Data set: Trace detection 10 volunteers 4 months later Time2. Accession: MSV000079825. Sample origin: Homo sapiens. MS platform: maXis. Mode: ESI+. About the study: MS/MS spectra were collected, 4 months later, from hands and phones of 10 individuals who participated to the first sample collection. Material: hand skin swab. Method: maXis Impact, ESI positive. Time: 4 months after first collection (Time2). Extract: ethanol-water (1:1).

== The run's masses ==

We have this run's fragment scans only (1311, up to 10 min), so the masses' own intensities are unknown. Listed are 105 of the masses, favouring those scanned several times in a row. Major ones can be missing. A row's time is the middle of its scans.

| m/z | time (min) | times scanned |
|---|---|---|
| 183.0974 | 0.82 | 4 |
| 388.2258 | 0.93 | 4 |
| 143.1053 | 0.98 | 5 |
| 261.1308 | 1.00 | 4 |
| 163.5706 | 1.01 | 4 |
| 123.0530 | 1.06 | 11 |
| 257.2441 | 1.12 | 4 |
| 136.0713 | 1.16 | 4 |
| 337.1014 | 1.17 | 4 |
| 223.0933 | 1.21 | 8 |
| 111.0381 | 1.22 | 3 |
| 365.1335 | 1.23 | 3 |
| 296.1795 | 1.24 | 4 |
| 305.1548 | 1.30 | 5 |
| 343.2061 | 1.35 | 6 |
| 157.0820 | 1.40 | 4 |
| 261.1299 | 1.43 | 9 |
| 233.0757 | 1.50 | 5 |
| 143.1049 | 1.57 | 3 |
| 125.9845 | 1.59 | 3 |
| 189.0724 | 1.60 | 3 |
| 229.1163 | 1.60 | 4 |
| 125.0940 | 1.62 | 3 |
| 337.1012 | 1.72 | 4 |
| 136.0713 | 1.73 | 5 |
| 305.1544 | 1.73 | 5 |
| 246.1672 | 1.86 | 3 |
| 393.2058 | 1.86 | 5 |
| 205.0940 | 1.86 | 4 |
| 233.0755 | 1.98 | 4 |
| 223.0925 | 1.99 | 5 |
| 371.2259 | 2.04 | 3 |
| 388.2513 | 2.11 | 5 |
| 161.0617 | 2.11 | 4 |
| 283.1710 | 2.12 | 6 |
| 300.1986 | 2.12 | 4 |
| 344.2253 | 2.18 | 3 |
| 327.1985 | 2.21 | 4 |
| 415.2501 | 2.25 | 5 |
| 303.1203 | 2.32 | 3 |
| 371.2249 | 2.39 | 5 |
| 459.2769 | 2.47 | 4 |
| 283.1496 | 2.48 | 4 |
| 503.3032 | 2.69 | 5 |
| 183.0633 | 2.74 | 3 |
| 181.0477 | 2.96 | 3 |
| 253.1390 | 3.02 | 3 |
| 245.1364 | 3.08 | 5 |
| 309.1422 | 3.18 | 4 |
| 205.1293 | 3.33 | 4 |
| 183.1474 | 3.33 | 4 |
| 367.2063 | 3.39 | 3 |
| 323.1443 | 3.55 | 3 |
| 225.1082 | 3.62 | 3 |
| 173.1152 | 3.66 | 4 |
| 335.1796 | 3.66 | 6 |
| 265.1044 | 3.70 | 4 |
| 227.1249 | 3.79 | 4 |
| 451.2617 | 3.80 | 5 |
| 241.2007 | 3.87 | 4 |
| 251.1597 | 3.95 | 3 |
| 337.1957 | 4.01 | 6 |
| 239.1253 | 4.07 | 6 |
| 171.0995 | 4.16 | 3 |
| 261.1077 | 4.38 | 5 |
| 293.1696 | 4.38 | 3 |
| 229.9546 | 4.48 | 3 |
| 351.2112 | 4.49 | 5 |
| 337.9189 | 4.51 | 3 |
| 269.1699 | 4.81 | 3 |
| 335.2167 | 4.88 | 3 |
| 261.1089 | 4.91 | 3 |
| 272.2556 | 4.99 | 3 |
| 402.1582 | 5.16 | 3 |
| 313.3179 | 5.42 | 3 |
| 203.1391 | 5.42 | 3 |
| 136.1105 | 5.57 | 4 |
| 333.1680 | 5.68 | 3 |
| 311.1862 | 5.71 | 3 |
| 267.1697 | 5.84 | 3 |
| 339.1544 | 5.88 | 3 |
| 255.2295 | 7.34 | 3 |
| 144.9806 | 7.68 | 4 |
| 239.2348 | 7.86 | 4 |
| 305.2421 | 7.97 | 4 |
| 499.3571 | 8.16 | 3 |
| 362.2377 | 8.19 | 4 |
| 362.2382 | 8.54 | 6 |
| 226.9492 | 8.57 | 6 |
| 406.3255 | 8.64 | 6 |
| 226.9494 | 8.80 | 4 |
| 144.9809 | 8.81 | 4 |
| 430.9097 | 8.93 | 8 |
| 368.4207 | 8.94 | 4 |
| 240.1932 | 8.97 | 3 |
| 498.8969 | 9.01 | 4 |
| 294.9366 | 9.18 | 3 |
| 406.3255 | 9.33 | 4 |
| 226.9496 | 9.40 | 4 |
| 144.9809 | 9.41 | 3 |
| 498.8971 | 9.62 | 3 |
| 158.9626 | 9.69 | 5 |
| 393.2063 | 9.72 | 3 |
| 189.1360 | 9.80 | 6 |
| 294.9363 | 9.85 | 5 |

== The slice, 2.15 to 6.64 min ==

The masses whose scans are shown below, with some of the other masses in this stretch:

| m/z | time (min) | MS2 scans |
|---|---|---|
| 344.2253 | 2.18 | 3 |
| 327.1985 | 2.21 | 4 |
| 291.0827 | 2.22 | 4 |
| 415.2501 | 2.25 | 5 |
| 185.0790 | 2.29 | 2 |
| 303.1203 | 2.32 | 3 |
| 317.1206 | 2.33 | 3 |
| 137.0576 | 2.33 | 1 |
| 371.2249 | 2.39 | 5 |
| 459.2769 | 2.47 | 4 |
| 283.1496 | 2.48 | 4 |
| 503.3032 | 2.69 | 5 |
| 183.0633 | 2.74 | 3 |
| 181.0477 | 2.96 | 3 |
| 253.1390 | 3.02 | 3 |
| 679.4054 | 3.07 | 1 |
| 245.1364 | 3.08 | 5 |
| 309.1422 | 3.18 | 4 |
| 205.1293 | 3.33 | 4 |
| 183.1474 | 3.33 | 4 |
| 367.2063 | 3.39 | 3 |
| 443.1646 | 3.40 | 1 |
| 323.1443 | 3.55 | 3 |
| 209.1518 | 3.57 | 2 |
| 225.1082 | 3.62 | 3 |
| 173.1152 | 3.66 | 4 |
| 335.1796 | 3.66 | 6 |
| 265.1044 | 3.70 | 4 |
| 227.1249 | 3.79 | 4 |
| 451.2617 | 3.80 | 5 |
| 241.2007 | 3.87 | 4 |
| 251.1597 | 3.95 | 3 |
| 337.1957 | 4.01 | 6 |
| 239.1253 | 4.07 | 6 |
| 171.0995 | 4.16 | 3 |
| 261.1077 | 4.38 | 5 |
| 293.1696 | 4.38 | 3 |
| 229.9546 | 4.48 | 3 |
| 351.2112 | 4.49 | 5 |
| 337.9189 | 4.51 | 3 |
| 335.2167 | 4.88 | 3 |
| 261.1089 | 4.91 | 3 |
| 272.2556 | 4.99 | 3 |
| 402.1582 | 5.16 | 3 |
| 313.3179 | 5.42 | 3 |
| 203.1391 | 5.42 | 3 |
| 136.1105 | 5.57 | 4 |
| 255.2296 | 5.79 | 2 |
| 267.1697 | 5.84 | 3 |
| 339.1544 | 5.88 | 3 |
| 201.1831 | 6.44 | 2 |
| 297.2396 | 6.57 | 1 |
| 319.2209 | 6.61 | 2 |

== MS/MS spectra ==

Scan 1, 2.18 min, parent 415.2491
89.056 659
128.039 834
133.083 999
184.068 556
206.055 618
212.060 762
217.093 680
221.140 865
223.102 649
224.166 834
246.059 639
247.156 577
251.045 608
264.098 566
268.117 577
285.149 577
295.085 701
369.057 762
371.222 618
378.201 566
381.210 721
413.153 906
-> Best ion formula, uncertain: C18H39O10+. This scan alone may not settle the call. Much of the strong signal is not assigned to this ion.

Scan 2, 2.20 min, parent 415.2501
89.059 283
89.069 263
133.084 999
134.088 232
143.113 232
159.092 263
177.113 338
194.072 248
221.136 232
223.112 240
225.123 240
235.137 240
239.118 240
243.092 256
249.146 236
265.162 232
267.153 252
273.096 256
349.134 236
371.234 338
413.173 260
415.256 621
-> Best ion formula, uncertain: C18H39O10+. This scan alone may not settle the call. Much of the strong signal is not assigned to this ion.

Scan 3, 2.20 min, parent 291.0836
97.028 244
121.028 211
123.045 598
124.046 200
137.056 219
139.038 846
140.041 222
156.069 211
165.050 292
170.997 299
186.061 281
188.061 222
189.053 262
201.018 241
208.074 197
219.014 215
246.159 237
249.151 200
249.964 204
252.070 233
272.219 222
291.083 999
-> Best ion formula, uncertain: C15H15O6+. This scan alone may not settle the call. Much of the strong signal is not assigned to this ion.

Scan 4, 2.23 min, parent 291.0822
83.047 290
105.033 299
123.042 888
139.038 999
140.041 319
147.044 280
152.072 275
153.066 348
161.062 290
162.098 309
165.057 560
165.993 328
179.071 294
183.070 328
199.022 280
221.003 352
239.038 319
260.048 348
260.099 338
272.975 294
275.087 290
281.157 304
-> Best ion formula, uncertain: C15H15O6+. This scan alone may not settle the call. Much of the strong signal is not assigned to this ion.

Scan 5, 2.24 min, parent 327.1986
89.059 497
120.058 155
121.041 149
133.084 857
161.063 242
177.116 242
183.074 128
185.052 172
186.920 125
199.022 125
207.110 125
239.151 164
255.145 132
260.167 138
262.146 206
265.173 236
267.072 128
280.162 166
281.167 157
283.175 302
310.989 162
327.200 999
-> [M+H]+ of C14H30O8; best candidate, uncertain: heptaethylene glycol, OCCOCCOCCOCCOCCOCCOCCO.

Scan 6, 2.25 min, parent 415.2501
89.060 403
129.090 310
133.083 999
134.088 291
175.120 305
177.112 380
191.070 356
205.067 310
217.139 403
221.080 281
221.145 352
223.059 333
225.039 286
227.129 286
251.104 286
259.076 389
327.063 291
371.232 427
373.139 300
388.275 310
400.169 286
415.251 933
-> Best ion formula, uncertain: C18H39O10+. This scan alone may not settle the call. Much of the strong signal is not assigned to this ion.

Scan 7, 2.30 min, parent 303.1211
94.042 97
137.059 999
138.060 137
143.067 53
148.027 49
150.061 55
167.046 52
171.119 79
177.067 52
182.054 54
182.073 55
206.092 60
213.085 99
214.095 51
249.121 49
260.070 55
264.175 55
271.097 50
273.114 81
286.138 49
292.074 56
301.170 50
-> Best ion formula, uncertain: C17H19O5+. This scan alone may not settle the call.
Peak formulas, by exact mass: 137.059 C8H9O2+ (C9H10O3 lost) | 271.097 C16H15O4+ (CH4O lost) | 273.114 C16H17O4+ (CH2O lost)

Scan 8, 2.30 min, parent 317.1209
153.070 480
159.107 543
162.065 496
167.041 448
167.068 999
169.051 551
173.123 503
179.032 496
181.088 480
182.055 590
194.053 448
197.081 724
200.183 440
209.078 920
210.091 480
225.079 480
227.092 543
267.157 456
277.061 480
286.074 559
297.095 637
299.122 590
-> Best ion formula, uncertain: C14H21O8+. May be an in-source fragment. Much of the strong signal is not assigned to this ion.

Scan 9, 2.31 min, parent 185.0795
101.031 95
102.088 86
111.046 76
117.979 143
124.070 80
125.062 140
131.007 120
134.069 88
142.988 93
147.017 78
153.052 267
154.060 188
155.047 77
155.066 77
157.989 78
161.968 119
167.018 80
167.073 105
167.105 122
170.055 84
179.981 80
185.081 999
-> Ion formula C9H13O4+; adduct and structure open. This scan alone may not settle the call. Much of the strong signal is not assigned to this ion.

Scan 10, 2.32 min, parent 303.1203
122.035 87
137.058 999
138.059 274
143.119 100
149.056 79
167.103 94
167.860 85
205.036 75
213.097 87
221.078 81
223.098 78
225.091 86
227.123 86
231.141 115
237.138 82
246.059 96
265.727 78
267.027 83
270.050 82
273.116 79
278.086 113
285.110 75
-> Best ion formula, uncertain: C17H19O5+. This scan alone may not settle the call.
Peak formulas, by exact mass: 137.058 C8H9O2+ (C9H10O3 lost) | 223.098 C12H15O4+ (C5H4O lost) | 225.091 C15H13O2+ (C2H6O3 lost) | 285.110 C17H17O4+ (H2O lost)

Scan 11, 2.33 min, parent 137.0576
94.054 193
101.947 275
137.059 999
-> Best ion formula, uncertain: C8H9O2+. This scan alone may not settle the call.

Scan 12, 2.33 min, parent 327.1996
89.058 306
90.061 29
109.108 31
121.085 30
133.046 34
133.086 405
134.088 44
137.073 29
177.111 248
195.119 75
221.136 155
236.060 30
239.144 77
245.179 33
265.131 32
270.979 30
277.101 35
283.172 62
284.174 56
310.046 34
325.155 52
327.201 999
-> Likely heptaethylene glycol, OCCOCCOCCOCCOCCOCCOCCO (C14H30O8, [M+H]+). Class: Organooxygen compounds.
Peak formulas, by exact mass: 89.058 C4H9O2+ (piece *CCOCCO) | 121.085 C5H13O3+ (piece *COCCOCCO) | 133.086 C6H13O3+ (piece *CCOCCOCCO) | 177.111 C8H17O4+ (piece *CCOCCOCCOCCO) | 221.136 C10H21O5+ (piece *CCOCCOCCOCCOCCO) | 265.131 C11H21O7+ | 283.172 C12H27O7+ (C2H4O lost) | 327.201 C14H31O8+ (precursor)
Structure candidates for C14H30O8 [M+H]+, most likely first: heptaethylene glycol, OCCOCCOCCOCCOCCOCCOCCO 0.89 | other 0.11

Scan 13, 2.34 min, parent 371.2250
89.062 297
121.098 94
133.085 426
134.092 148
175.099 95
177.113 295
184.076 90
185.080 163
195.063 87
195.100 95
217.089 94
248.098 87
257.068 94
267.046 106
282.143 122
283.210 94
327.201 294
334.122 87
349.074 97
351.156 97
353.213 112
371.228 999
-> Best ion formula, uncertain: C16H35O9+. This scan alone may not settle the call.

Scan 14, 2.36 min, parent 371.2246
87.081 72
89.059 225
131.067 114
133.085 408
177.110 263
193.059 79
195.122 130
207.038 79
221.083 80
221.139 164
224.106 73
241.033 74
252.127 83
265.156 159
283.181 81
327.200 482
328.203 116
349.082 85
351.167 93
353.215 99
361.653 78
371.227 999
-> Best ion formula, uncertain: C16H35O9+. This scan alone may not settle the call.

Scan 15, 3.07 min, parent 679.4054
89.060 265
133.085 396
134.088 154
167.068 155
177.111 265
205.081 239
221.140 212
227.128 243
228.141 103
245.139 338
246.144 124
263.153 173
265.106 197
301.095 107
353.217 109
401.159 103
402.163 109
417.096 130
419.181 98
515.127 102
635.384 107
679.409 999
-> Best ion formula, uncertain: C30H63O16+. The call may need more than this one scan.
Peak formulas, by exact mass: 89.060 C4H9O2+ | 133.085 C6H13O3+ | 167.068 C9H11O3+ | 177.111 C8H17O4+ | 221.140 C10H21O5+ | 227.128 C12H19O4+ | 245.139 C12H21O5+ | 265.106 C14H17O5+ | 301.095 C13H17O8+ | 353.217 C16H33O8+ | 635.384 C28H59O15+ (C2H4O lost) | 679.409 C30H63O16+ (precursor)
Structure candidates for C30H62O16 [M+H]+, most likely first: HO-PEG15-OH, OCCOCCOCCOCCOCCOCCOCCOCCOCCOCCOCCOCCOCCOCCOCCO 0.27 | other 0.73

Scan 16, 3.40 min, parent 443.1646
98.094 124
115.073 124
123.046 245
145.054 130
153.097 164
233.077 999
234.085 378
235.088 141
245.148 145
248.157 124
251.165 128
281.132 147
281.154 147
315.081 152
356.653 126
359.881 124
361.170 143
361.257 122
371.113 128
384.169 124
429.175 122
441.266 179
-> [2M+Na]+ of C11H14O4; best candidate, uncertain: 2-(2-Hydroxyethoxy)ethyl benzoate, O=C(OCCOCCO)c1ccccc1. Class: Benzene and substituted derivatives. This ion alone may not settle the call.
Peak formulas, by exact mass: 233.077 C11H14NaO4+ | 245.148 C14H22NaO2+ (C8H6O6 lost) | 251.165 C15H23O3+ (C7H5NaO5 lost) | 281.154 C19H21O2+ (C3H7NaO6 lost) | 315.081 C15H16NaO6+ (C7H12O2 lost)

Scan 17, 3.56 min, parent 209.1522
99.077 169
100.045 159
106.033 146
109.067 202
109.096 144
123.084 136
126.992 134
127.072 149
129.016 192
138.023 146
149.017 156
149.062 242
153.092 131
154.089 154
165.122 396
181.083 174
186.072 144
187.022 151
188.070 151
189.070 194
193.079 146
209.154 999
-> Best ion formula, uncertain: C13H21O2+. The call may need more than this one scan. Much of the strong signal is not assigned to this ion.

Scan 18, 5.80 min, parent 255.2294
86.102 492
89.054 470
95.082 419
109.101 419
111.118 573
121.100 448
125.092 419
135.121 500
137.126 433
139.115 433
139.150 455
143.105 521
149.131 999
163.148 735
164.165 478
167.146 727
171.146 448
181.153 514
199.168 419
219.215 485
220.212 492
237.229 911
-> Best ion formula, uncertain: C16H31O2+. Much of the strong signal is not assigned to this ion.

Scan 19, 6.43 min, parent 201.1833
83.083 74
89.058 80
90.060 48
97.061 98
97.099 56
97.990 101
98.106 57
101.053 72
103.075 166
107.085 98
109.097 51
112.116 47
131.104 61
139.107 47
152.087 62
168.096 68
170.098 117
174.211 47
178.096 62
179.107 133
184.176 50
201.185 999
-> Ion formula C12H25O2+; adduct and structure open. This scan alone may not settle the call.

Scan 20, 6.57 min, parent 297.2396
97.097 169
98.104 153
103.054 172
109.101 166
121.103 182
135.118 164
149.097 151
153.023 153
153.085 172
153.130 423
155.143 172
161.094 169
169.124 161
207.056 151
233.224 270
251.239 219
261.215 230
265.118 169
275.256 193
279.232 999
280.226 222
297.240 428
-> Best ion formula, uncertain: C18H33O3+. Much of the strong signal is not assigned to this ion.

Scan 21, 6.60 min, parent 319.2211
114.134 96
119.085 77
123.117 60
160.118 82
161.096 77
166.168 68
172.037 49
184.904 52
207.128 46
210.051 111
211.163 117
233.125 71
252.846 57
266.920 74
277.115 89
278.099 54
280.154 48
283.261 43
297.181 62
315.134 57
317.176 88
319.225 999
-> Best ion formula, uncertain: C18H32NaO3+. This ion alone may not settle the call.

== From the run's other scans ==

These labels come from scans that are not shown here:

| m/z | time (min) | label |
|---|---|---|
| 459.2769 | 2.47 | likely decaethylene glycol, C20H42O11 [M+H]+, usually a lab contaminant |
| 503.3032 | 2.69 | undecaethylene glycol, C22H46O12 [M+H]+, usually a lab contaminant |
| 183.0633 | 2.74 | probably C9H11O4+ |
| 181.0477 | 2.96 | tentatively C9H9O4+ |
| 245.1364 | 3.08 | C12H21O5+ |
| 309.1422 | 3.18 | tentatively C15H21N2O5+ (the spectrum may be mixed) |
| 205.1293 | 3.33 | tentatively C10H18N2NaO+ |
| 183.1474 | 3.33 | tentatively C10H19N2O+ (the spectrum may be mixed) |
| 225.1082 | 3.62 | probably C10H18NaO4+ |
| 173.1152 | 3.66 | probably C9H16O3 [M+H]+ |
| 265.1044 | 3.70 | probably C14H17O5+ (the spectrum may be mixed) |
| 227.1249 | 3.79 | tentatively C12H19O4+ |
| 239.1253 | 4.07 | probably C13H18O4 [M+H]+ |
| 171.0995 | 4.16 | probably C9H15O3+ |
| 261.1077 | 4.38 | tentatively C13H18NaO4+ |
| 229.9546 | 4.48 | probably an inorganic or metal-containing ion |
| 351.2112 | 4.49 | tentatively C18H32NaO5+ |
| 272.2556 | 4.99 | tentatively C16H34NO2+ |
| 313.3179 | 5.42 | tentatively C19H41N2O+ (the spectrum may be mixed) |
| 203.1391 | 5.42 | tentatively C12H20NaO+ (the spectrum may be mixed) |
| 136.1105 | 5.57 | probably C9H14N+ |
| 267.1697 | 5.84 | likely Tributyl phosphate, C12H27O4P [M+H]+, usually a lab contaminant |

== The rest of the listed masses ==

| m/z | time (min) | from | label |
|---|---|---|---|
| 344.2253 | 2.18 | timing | probably [M+NH4]+ of the molecule that gives 327.1985 (likely heptaethylene glycol), usually a lab contaminant |
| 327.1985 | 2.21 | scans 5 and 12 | likely heptaethylene glycol, C14H30O8 [M+H]+, usually a lab contaminant |
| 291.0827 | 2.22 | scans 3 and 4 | tentatively C15H15O6+ (the spectrum may be mixed) |
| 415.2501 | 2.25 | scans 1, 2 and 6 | tentatively C18H39O10+ (the spectrum may be mixed), in a PEG-type series, so probably a contaminant |
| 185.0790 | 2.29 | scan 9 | probably C9H13O4+ (the spectrum may be mixed) |
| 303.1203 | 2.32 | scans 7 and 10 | tentatively C17H19O5+ |
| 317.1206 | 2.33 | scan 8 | tentatively C14H21O8+ (the spectrum may be mixed) |
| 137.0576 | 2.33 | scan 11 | tentatively C8H9O2+ |
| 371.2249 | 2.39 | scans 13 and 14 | tentatively C16H35O9+, in a PEG-type series, so probably a contaminant |
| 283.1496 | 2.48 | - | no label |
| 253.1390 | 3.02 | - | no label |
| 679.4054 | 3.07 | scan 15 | tentatively C30H63O16+, in a PEG-type series, so probably a contaminant |
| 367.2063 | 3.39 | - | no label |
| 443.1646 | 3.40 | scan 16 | tentatively 2-(2-Hydroxyethoxy)ethyl benzoate, C11H14O4 [2M+Na]+, usually a lab contaminant |
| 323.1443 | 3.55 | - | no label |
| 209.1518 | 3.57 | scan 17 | tentatively C13H21O2+ (the spectrum may be mixed) |
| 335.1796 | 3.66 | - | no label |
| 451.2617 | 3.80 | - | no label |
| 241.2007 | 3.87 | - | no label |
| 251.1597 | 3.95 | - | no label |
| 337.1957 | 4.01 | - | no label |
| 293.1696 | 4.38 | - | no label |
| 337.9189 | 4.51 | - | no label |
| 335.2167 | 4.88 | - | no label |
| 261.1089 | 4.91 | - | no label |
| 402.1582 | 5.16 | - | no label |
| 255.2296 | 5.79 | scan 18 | tentatively C16H31O2+ (the spectrum may be mixed) |
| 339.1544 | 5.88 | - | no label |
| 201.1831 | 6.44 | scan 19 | probably C12H25O2+ |
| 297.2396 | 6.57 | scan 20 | tentatively C18H33O3+ (the spectrum may be mixed) |
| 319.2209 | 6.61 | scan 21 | tentatively C18H32NaO3+ |

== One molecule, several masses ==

- At 2.21 min, 2 masses probably come from one molecule, likely heptaethylene glycol (C14H30O8), usually a lab contaminant: 327.1985 [M+H]+ and 344.2253 [M+NH4]+.